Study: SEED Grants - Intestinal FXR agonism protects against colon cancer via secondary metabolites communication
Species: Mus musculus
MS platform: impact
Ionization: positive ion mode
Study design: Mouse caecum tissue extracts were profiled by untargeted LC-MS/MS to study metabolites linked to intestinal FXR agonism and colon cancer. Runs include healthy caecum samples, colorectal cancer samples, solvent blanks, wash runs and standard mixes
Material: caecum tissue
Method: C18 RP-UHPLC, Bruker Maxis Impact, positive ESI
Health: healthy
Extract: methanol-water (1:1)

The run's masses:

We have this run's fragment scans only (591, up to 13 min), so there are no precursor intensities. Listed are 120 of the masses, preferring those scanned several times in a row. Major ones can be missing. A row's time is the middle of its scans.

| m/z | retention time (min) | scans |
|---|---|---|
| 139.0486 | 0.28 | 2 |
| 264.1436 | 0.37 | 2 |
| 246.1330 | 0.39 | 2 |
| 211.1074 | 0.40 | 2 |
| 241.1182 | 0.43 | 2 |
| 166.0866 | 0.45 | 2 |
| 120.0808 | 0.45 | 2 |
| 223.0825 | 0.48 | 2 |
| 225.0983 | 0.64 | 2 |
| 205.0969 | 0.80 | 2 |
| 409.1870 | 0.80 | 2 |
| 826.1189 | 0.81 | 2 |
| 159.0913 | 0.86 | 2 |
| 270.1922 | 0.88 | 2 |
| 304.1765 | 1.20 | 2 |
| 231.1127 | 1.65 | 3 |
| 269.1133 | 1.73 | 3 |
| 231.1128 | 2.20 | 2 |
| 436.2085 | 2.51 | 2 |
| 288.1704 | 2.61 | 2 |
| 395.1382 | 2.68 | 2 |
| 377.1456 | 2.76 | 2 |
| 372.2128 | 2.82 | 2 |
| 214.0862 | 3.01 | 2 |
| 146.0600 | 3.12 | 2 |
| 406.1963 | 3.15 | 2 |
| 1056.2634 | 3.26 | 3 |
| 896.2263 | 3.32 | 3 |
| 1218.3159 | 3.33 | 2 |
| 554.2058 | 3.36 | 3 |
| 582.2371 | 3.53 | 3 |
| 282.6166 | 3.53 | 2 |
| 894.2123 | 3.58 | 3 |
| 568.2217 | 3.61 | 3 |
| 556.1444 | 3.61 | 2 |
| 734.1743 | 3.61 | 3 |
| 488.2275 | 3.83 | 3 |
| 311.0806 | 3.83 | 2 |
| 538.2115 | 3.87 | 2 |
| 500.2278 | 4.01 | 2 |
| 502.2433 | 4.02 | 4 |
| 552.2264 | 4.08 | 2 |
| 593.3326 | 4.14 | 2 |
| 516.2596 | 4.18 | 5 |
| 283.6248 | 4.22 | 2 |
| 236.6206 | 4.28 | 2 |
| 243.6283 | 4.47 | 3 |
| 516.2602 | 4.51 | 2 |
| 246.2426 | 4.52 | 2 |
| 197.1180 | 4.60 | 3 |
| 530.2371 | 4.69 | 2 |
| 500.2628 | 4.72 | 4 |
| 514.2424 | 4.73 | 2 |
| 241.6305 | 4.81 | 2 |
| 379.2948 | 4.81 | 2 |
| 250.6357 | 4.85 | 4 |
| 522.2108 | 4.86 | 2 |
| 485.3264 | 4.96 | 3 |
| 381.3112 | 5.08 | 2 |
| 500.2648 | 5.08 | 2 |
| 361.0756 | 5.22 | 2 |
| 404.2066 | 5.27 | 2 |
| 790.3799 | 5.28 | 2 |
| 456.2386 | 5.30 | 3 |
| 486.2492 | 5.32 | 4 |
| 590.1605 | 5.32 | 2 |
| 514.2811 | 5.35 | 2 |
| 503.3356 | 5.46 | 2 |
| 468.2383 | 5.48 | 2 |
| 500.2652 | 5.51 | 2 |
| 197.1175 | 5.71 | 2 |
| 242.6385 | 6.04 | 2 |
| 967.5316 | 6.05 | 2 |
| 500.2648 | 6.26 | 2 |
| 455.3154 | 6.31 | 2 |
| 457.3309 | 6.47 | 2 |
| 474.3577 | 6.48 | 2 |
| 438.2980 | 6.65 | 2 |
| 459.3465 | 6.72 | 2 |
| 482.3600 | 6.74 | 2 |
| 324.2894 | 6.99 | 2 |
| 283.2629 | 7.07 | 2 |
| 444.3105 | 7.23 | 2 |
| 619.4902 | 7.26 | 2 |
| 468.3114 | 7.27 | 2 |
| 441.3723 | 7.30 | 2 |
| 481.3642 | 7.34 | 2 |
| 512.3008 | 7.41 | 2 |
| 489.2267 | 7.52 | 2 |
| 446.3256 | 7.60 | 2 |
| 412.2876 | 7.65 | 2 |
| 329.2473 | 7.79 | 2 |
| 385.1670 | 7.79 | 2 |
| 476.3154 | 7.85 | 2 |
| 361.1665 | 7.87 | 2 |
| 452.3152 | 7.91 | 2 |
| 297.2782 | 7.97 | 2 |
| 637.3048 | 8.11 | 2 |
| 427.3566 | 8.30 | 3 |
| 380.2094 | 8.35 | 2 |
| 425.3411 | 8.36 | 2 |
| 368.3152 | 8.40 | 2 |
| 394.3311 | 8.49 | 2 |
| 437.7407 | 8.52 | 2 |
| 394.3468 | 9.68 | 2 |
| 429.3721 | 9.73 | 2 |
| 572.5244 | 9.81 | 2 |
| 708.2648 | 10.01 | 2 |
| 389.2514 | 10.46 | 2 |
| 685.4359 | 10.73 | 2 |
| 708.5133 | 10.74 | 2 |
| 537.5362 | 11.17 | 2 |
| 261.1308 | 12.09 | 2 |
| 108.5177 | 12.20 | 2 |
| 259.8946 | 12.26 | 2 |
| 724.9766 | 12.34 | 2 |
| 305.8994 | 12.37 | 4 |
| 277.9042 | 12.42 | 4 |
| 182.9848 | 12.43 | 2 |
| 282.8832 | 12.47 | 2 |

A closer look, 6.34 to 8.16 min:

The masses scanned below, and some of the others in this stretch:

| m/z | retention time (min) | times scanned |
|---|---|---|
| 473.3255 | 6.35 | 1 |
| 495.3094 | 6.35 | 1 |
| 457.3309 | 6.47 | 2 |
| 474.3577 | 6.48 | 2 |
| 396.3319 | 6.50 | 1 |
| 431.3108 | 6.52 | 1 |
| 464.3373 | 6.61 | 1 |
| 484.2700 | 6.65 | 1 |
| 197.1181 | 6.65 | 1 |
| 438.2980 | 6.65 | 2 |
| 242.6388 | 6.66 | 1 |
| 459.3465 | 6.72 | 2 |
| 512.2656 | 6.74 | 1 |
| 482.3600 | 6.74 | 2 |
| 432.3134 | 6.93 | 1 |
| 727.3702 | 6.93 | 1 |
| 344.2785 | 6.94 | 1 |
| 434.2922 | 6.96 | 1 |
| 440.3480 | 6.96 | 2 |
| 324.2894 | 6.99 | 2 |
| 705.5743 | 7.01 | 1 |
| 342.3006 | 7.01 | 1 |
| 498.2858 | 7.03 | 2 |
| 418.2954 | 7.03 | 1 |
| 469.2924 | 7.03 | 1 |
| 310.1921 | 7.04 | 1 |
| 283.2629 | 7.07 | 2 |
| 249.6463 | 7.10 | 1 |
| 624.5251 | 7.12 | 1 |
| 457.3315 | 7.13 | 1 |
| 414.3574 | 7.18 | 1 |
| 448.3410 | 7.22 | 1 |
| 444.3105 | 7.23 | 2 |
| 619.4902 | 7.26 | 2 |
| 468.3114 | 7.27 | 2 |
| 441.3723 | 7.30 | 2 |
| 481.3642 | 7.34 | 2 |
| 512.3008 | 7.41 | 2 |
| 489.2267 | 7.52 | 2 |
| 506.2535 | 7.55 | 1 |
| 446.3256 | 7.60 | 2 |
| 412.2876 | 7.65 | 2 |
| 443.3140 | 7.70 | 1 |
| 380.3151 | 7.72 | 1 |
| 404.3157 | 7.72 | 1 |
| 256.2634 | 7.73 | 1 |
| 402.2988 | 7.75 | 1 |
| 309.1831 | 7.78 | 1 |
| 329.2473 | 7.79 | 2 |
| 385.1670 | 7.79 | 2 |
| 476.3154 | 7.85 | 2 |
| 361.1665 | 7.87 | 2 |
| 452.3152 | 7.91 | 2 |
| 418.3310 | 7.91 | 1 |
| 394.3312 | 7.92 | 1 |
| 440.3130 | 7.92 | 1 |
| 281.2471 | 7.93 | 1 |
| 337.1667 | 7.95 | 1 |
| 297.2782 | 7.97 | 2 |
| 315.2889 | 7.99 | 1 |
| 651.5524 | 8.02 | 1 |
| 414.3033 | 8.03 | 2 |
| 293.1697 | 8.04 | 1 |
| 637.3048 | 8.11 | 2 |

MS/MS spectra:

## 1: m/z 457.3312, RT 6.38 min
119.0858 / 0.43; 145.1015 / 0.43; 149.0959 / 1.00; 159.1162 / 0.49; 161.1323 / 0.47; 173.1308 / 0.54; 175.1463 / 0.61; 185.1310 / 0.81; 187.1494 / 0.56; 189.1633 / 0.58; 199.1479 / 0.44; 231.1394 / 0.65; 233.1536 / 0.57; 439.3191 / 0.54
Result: Ion C29H45O4+, likely [M+H]+ of C29H44O4; structure open.
Peak formulas, by exact mass:
  m/z 439.3191 C29H43O3+ (H2O lost)
  m/z 233.1536 C15H21O2+
  m/z 199.1479 C15H19+
  m/z 189.1633 C14H21+
  m/z 161.1323 C12H17+
  m/z 159.1162 C12H15+
  m/z 149.0959 C10H13O+
  m/z 145.1015 C11H13+
  m/z 119.0858 C9H11+
Structure candidates for C29H44O4 [M+H]+, most likely first:
  11% 30-Norhederagenin, C=C1CCC2(C(=O)O)CCC3(C)C(=CCC4C5(C)CCC(O)C(C)(CO)C5CCC43C)C2C1
  4% CC(C)=CCCC1=C2C(CC3(C)C2CC(O)C2C4(C)CCC(O)C(C)C4CCC23C)OC1=O
  85% not listed

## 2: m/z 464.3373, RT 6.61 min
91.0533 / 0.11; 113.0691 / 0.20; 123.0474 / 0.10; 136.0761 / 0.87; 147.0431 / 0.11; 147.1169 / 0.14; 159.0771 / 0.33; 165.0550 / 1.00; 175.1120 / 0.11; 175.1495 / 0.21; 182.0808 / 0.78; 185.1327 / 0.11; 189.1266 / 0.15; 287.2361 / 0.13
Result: Ion C27H46NO5+, likely [M+H]+ of C27H45NO5; structure open.
Peak formulas, by exact mass:
  m/z 287.2361 C20H31O+ (C7H15NO4 lost)
  m/z 189.1266 C13H17O+
  m/z 185.1327 C14H17+
  m/z 182.0808 C9H12NO3+
  m/z 175.1120 C12H15O+
  m/z 165.0550 C9H9O3+
  m/z 147.1169 C11H15+
  m/z 147.0431 C9H7O2+
  m/z 136.0761 C8H10NO+
  m/z 91.0533 C7H7+
Structure candidates for C27H45NO5 [M+H]+, most likely first:
  10% CCCCCCC(O)CCCCCCCCCCC(=O)NC(Cc1ccc(O)cc1)C(=O)O (in silico)
  8% CCCCCCCC(O)CCCCCCCCCC(=O)NC(Cc1ccc(O)cc1)C(=O)O (in silico)
  82% not listed

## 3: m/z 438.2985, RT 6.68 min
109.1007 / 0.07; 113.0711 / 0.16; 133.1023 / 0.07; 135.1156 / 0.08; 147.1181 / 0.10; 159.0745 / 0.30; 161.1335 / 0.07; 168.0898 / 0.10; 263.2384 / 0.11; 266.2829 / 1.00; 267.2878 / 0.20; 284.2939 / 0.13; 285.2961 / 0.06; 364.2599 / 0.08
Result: Probably LPE O-16:1, C21H44NO6P, as [M+H]+.
Peak formulas, by exact mass:
  m/z 364.2599 C18H39NO4P+ (C3H6O2 lost)
  m/z 284.2939 C18H38NO+ (C3H7O5P lost)
  m/z 266.2829 C18H36N+ (C3H9O6P lost)
  m/z 109.1007 C8H13+

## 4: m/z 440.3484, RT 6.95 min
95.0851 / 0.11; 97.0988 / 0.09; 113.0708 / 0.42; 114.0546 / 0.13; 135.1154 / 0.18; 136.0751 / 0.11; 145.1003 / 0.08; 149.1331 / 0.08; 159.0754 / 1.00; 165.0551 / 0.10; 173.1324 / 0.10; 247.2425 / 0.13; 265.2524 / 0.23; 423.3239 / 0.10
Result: Tentatively the lipid FA 18:1 amide of citrulline (C24H45N3O4, [M+H]+).
Peak formulas, by exact mass:
  m/z 265.2524 C18H33O+ (C6H13N3O3 lost)
  m/z 247.2425 C18H31+ (C6H15N3O4 lost)
  m/z 173.1324 C13H17+
  m/z 165.0551 C9H9O3+
  m/z 159.0754 C6H11N2O3+
  m/z 149.1331 C11H17+
  m/z 145.1003 C11H13+
  m/z 136.0751 C8H10NO+
  m/z 114.0546 C5H8NO2+
  m/z 113.0708 C5H9N2O+
  m/z 95.0851 C7H11+

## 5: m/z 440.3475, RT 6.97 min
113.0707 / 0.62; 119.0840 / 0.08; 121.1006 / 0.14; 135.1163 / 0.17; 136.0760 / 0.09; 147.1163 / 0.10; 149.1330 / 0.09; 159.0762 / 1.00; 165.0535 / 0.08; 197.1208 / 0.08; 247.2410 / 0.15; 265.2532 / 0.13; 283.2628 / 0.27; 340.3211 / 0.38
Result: Ion C24H46N3O4+, likely [M+H]+ of C24H45N3O4; structure open. Likely class: Carboxylic acids and derivatives.
Peak formulas, by exact mass:
  m/z 340.3211 C21H42NO2+ (C3H4N2O2 lost)
  m/z 283.2628 C18H35O2+ (C6H11N3O2 lost)
  m/z 247.2410 C18H31+ (C6H15N3O4 lost)
  m/z 165.0535 C9H9O3+
  m/z 159.0762 C6H11N2O3+
  m/z 149.1330 C11H17+
  m/z 147.1163 C11H15+
  m/z 136.0760 C8H10NO+
  m/z 135.1163 C10H15+
  m/z 121.1006 C9H13+
  m/z 113.0707 C5H9N2O+

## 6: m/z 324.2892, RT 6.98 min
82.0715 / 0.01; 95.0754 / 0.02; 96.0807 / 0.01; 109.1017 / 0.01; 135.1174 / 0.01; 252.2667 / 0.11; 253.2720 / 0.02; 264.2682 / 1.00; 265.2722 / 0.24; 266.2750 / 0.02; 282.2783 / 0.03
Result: Probably Cer 20:1;O2, C20H39NO3, as [M+H-H2O]+.
Peak formulas, by exact mass:
  m/z 264.2682 C18H34N+ (C2H4O2 lost)

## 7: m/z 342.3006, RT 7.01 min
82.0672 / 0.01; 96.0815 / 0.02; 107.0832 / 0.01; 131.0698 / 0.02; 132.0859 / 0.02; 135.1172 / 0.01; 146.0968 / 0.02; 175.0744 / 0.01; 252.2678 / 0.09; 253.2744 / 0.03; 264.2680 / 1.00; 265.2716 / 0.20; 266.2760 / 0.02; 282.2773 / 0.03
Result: Probably Cer 20:1;O2, C20H39NO3, as [M+H]+.
Peak formulas, by exact mass:
  m/z 264.2680 C18H34N+ (C2H6O3 lost)
  m/z 252.2678 C17H34N+ (C3H6O3 lost)

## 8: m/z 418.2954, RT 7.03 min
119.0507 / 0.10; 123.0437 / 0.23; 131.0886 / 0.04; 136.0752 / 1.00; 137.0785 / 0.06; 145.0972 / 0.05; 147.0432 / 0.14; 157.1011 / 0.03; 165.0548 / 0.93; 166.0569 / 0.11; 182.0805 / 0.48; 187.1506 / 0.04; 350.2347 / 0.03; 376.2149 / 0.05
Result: Ion C25H40NO4+, likely [M+H]+ of C25H39NO4; structure open. Likely class: Carboxylic acids and derivatives.
Peak formulas, by exact mass:
  m/z 182.0805 C9H12NO3+
  m/z 165.0548 C9H9O3+
  m/z 147.0432 C9H7O2+
  m/z 136.0752 C8H10NO+
  m/z 123.0437 C7H7O2+

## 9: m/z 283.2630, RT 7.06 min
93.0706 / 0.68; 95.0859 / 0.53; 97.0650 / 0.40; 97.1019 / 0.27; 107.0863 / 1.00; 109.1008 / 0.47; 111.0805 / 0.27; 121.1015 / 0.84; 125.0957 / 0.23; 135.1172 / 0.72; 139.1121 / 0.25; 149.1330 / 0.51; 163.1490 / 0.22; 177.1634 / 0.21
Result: Ion C18H35O2+, likely [M+H]+ of C18H34O2; structure open. Likely class: Fatty Acyls.
Peak formulas, by exact mass:
  m/z 149.1330 C11H17+
  m/z 139.1121 C9H15O+ (C9H20O lost)
  m/z 135.1172 C10H15+
  m/z 125.0957 C8H13O+ (C10H22O lost)
  m/z 121.1015 C9H13+
  m/z 111.0805 C7H11O+ (C11H24O lost)
  m/z 109.1008 C8H13+ (C10H22O2 lost)
  m/z 107.0863 C8H11+
  m/z 97.1019 C7H13+ (C11H22O2 lost)
  m/z 97.0650 C6H9O+ (C12H26O lost)
  m/z 95.0859 C7H11+ (C11H24O2 lost)
  m/z 93.0706 C7H9+

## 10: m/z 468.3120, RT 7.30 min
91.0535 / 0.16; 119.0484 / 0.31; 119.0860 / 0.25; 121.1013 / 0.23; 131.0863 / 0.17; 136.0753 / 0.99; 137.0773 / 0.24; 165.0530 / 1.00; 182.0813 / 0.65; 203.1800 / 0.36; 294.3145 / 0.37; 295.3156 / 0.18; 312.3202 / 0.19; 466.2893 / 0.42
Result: Ion formula C29H42NO4+; adduct and structure open. This scan alone may not settle the call.

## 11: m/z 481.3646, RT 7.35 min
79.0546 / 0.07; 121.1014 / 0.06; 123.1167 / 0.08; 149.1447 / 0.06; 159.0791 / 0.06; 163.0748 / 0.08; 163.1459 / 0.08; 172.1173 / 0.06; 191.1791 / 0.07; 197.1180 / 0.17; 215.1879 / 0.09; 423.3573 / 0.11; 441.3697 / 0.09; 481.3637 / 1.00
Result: Ion formula C30H50NaO3+; adduct and structure open. This scan alone may not settle the call.

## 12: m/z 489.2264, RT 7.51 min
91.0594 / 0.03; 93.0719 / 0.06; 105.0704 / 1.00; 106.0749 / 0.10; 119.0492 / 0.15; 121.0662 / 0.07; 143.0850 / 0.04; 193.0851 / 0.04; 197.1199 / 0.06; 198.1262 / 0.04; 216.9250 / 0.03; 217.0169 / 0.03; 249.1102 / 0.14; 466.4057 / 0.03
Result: Tentative composition C30H33O6+. This ion alone may not settle the call.
Peak formulas, by exact mass:
  m/z 143.0850 C11H11+
  m/z 119.0492 C8H7O+
  m/z 105.0704 C8H9+

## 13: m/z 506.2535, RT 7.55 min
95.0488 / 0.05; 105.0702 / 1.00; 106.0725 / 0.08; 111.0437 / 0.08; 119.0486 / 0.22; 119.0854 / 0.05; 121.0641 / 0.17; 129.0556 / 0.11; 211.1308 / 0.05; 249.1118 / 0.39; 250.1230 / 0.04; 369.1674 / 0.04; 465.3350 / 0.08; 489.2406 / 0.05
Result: [M+NH4]+ of C30H32O6; a weak lead is Cc1ccc(C2OCC(C3OC(c4ccc(C)cc4)OC4COC(c5ccc(C)cc5)OC43)O2)cc1 or something close to it.
Peak formulas, by exact mass:
  m/z 249.1118 C14H17O4+
  m/z 121.0641 C8H9O+
  m/z 119.0854 C9H11+
  m/z 119.0486 C8H7O+
  m/z 111.0437 C6H7O2+
  m/z 105.0702 C8H9+
  m/z 95.0488 C6H7O+
Structure candidates for C30H32O6 [M+NH4]+, most likely first:
  19% Cc1ccc(C2OCC(C3OC(c4ccc(C)cc4)OC4COC(c5ccc(C)cc5)OC43)O2)cc1
  81% not listed

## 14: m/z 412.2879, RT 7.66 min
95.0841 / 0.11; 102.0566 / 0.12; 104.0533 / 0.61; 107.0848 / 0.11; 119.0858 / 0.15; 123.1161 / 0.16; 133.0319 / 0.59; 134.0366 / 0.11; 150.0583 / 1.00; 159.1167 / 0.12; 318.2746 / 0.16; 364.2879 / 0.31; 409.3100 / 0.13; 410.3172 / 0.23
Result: Tentatively the lipid FA 18:2 amide of methionine (C23H41NO3S, [M+H]+).
Peak formulas, by exact mass:
  m/z 159.1167 C12H15+
  m/z 150.0583 C5H12NO2S+
  m/z 133.0319 C5H9O2S+
  m/z 123.1161 C9H15+
  m/z 119.0858 C9H11+
  m/z 107.0848 C8H11+
  m/z 104.0533 C4H10NS+

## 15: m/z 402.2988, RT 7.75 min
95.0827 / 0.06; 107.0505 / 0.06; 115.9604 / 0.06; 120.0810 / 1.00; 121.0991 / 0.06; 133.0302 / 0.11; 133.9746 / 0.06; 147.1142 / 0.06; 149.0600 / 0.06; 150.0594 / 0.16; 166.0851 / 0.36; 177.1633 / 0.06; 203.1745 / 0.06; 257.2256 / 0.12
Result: Ion C25H40NO3+, likely [M+H]+ of C25H39NO3; structure open. Likely class: Carboxylic acids and derivatives.
Peak formulas, by exact mass:
  m/z 257.2256 C19H29+ (C6H11NO3 lost)
  m/z 177.1633 C13H21+
  m/z 166.0851 C9H12NO2+
  m/z 149.0600 C9H9O2+
  m/z 120.0810 C8H10N+

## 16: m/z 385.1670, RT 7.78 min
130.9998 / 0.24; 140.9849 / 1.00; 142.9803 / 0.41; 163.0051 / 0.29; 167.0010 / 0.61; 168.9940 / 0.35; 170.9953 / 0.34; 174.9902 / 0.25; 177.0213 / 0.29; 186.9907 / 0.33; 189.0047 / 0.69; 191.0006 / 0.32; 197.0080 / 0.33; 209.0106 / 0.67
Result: Reads as metal adduct ion.

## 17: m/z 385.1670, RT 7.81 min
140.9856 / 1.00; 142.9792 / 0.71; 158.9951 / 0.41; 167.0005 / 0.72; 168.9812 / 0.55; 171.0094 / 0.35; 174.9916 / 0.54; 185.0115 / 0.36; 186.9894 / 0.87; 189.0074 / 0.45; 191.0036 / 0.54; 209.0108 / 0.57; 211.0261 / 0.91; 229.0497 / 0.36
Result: Reads as metal adduct ion.

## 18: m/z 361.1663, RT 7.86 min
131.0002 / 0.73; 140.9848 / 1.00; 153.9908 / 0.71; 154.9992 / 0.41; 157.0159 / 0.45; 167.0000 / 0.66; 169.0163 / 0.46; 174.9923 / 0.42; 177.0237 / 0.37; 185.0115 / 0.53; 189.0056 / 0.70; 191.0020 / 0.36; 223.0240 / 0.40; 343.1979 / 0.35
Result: Reads as metal adduct ion. This scan alone may not settle the call.

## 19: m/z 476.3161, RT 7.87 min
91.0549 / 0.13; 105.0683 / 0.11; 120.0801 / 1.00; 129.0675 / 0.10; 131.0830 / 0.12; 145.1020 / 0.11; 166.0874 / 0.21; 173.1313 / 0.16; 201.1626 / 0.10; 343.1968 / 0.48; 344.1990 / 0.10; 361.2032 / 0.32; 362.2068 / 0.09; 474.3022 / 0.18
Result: Probably FA 22:6 amide of phenylalanine, C31H41NO3, as [M+H]+.
Peak formulas, by exact mass:
  m/z 361.2032 C24H27NO2+•
  m/z 201.1626 C15H21+
  m/z 173.1313 C13H17+
  m/z 145.1020 C11H13+
  m/z 120.0801 C8H10N+
  m/z 91.0549 C7H7+

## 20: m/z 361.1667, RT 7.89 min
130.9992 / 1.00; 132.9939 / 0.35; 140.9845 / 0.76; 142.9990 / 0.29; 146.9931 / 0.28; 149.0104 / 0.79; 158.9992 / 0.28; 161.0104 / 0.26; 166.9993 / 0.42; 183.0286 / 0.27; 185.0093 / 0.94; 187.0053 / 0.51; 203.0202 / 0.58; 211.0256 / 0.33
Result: Reads as metal adduct ion. This scan alone may not settle the call.

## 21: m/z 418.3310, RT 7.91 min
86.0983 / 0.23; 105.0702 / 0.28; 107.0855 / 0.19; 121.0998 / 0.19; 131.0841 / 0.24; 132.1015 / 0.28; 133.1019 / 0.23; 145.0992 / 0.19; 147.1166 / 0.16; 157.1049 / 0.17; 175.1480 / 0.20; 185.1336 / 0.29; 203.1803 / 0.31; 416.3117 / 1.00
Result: Tentative composition C26H44NO3+. This scan alone may not settle the call.

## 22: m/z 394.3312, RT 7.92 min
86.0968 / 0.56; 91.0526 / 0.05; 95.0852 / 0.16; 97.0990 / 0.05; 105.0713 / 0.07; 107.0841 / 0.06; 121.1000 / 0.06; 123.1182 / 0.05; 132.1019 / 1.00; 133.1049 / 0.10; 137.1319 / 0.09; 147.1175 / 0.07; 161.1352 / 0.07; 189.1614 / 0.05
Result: Probably FA 18:2 amide of leucine, C24H43NO3, as [M+H]+. This scan alone may not settle the call.
Peak formulas, by exact mass:
  m/z 147.1175 C11H15+
  m/z 137.1319 C10H17+
  m/z 132.1019 C6H14NO2+
  m/z 121.1000 C9H13+
  m/z 95.0852 C7H11+
  m/z 86.0968 C5H12N+

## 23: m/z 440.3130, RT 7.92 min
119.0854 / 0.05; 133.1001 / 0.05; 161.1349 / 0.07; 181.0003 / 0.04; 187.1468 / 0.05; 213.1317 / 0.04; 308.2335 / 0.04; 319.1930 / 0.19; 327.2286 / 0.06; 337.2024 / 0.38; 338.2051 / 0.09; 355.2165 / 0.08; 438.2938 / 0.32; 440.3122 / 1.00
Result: Tentative composition C26H43NNaO3+. This ion alone may not settle the call.

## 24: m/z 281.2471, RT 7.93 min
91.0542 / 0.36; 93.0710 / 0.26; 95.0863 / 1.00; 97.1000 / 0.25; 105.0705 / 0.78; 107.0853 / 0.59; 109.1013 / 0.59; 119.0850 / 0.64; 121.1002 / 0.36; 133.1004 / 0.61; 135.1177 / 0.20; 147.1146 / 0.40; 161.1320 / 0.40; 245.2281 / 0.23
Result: Ion formula C18H33O2+; adduct and structure open. Likely class: Fatty Acyls. This scan alone may not settle the call.
Peak formulas, by exact mass:
  m/z 133.1004 C10H13+
  m/z 121.1002 C9H13+ (C9H20O2 lost)
  m/z 119.0850 C9H11+
  m/z 109.1013 C8H13+ (C10H20O2 lost)
  m/z 107.0853 C8H11+ (C10H22O2 lost)
  m/z 105.0705 C8H9+
  m/z 95.0863 C7H11+ (C11H22O2 lost)
  m/z 91.0542 C7H7+

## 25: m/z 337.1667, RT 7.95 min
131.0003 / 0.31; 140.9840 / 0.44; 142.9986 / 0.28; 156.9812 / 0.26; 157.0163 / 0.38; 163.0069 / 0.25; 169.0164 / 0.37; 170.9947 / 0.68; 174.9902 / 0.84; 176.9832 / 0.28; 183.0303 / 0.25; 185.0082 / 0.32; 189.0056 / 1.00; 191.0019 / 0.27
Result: Reads as metal adduct ion.

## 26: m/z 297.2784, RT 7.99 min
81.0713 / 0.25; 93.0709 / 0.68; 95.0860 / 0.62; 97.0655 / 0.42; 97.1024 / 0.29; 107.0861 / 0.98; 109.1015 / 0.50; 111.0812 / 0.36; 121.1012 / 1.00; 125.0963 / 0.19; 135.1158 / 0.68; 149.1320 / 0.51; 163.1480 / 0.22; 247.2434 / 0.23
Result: Ion C19H37O2+, likely [M+H]+ of C19H36O2; structure open. Likely class: Fatty Acyls.
Peak formulas, by exact mass:
  m/z 163.1480 C12H19+
  m/z 149.1320 C11H17+
  m/z 135.1158 C10H15+
  m/z 125.0963 C8H13O+ (C11H24O lost)
  m/z 121.1012 C9H13+
  m/z 111.0812 C7H11O+ (C12H26O lost)
  m/z 109.1015 C8H13+ (C11H24O2 lost)
  m/z 107.0861 C8H11+
  m/z 97.0655 C6H9O+
  m/z 95.0860 C7H11+

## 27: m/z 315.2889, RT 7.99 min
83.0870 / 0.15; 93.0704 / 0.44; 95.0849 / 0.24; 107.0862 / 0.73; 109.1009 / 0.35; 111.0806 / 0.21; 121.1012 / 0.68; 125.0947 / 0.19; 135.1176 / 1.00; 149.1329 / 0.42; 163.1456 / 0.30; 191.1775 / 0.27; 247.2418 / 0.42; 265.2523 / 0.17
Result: Ion C19H39O3+, likely [M+H]+ of C19H38O3; structure open. Likely class: Fatty Acyls.
Peak formulas, by exact mass:
  m/z 265.2523 C18H33O+
  m/z 247.2418 C18H31+
  m/z 149.1329 C11H17+
  m/z 135.1176 C10H15+
  m/z 121.1012 C9H13+
  m/z 111.0806 C7H11O+
  m/z 109.1009 C8H13+
  m/z 107.0862 C8H11+
  m/z 95.0849 C7H11+
  m/z 93.0704 C7H9+

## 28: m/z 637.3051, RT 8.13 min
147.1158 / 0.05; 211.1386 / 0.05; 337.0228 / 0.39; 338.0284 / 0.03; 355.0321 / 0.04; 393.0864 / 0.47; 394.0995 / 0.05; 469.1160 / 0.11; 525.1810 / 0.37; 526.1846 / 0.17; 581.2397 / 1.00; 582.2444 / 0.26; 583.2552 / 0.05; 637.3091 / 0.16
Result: Tentative composition C33H51O8P2+.

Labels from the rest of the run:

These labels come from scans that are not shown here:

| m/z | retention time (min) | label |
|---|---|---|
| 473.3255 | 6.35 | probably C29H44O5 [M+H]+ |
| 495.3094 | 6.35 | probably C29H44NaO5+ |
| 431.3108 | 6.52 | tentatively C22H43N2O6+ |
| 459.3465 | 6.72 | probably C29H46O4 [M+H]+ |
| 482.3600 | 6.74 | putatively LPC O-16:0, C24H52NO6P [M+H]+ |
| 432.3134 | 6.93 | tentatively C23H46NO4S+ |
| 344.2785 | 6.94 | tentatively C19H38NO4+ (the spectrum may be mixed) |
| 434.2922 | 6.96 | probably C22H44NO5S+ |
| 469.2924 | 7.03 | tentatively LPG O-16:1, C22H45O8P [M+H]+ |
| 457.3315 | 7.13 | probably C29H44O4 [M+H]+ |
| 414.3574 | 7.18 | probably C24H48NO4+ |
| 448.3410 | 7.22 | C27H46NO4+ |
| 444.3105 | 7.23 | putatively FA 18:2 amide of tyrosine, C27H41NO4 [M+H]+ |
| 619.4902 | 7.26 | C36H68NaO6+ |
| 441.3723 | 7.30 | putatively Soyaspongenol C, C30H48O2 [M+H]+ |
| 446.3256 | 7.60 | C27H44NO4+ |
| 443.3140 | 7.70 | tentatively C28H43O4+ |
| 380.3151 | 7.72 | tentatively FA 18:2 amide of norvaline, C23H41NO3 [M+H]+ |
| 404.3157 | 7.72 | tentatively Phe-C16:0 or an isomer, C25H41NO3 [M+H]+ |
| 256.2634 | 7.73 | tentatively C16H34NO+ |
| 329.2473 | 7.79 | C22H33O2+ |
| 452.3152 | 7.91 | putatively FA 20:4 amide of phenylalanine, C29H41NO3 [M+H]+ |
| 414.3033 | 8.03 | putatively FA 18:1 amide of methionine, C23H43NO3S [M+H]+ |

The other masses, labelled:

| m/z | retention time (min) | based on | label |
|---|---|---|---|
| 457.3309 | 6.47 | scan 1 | probably C29H44O4 [M+H]+ |
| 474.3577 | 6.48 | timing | probably [M+NH4]+ of the molecule that gives 457.3309 (C29H44O4) |
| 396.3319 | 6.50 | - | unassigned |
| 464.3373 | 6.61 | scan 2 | probably C27H45NO5 [M+H]+ |
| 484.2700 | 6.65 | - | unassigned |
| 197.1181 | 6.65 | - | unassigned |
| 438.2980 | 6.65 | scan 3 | likely LPE O-16:1, C21H44NO6P [M+H]+ |
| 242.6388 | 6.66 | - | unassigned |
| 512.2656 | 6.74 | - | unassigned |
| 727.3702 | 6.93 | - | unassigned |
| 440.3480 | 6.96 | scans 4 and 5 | tentatively FA 18:1 amide of citrulline, C24H45N3O4 [M+H]+ |
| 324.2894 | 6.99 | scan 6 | likely Cer 20:1;O2, C20H39NO3 [M+H-H2O]+ |
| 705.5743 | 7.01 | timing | probably [2M+Na]+ of the molecule that gives 342.3006 (likely Cer 20:1;O2) |
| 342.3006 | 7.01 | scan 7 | likely Cer 20:1;O2, C20H39NO3 [M+H]+ |
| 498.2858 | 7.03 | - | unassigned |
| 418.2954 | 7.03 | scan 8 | probably C25H39NO4 [M+H]+ |
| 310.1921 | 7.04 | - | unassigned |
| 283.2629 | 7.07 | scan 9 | probably C18H34O2 [M+H]+ |
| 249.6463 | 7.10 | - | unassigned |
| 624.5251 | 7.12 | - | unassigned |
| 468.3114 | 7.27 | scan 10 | probably C29H42NO4+ |
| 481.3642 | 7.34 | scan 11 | probably C30H50NaO3+ |
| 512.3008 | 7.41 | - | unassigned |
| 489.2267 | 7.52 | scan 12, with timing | probably [M+H]+ of the molecule that gives 506.2535 (C30H32O6), usually a lab contaminant |
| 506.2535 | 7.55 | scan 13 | tentatively Cc1ccc(C2OCC(C3OC(c4ccc(C)cc4)OC4COC(c5ccc(C)cc5)OC43)O2)cc1 or an isomer, C30H32O6 [M+NH4]+, usually a lab contaminant |
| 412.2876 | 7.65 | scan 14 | tentatively FA 18:2 amide of methionine, C23H41NO3S [M+H]+ |
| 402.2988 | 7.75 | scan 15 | probably C25H39NO3 [M+H]+ |
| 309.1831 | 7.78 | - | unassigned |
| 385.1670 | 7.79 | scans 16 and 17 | probably a metal adduct ion |
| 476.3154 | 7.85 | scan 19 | likely FA 22:6 amide of phenylalanine, C31H41NO3 [M+H]+ |
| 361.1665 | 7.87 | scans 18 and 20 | probably a metal adduct ion |
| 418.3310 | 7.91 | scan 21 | tentatively C26H44NO3+ |
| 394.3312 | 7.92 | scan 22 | likely FA 18:2 amide of leucine, C24H43NO3 [M+H]+ |
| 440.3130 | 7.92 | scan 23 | tentatively C26H43NNaO3+ |
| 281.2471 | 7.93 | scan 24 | probably C18H33O2+ |
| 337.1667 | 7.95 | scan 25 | probably a metal adduct ion |
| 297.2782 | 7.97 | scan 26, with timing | probably [M+H-H2O]+ of the molecule that gives 315.2889 (C19H38O3) |
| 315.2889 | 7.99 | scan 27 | probably C19H38O3 [M+H]+ |
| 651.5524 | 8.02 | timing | probably [2M+Na]+ of the molecule that gives 315.2889 (C19H38O3) |
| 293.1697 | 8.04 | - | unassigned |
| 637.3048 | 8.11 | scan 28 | tentatively C33H51O8P2+ |

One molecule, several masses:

- At 6.47 min, 2 masses probably come from one molecule, C29H44O4: 457.3309 [M+H]+ and 474.3577 [M+NH4]+.
- At 7.01 min, 2 masses probably come from one molecule, likely Cer 20:1;O2 (C20H39NO3): 342.3006 [M+H]+ and 705.5743 [2M+Na]+.
- At 7.55 min, 2 masses probably come from one molecule, tentatively Cc1ccc(C2OCC(C3OC(c4ccc(C)cc4)OC4COC(c5ccc(C)cc5)OC43)O2)cc1 or an isomer (C30H32O6), usually a lab contaminant: 506.2535 [M+NH4]+ and 489.2267 [M+H]+.
- At 7.99 min, 3 masses probably come from one molecule, C19H38O3: 315.2889 [M+H]+, 297.2782 [M+H-H2O]+ and 651.5524 [2M+Na]+.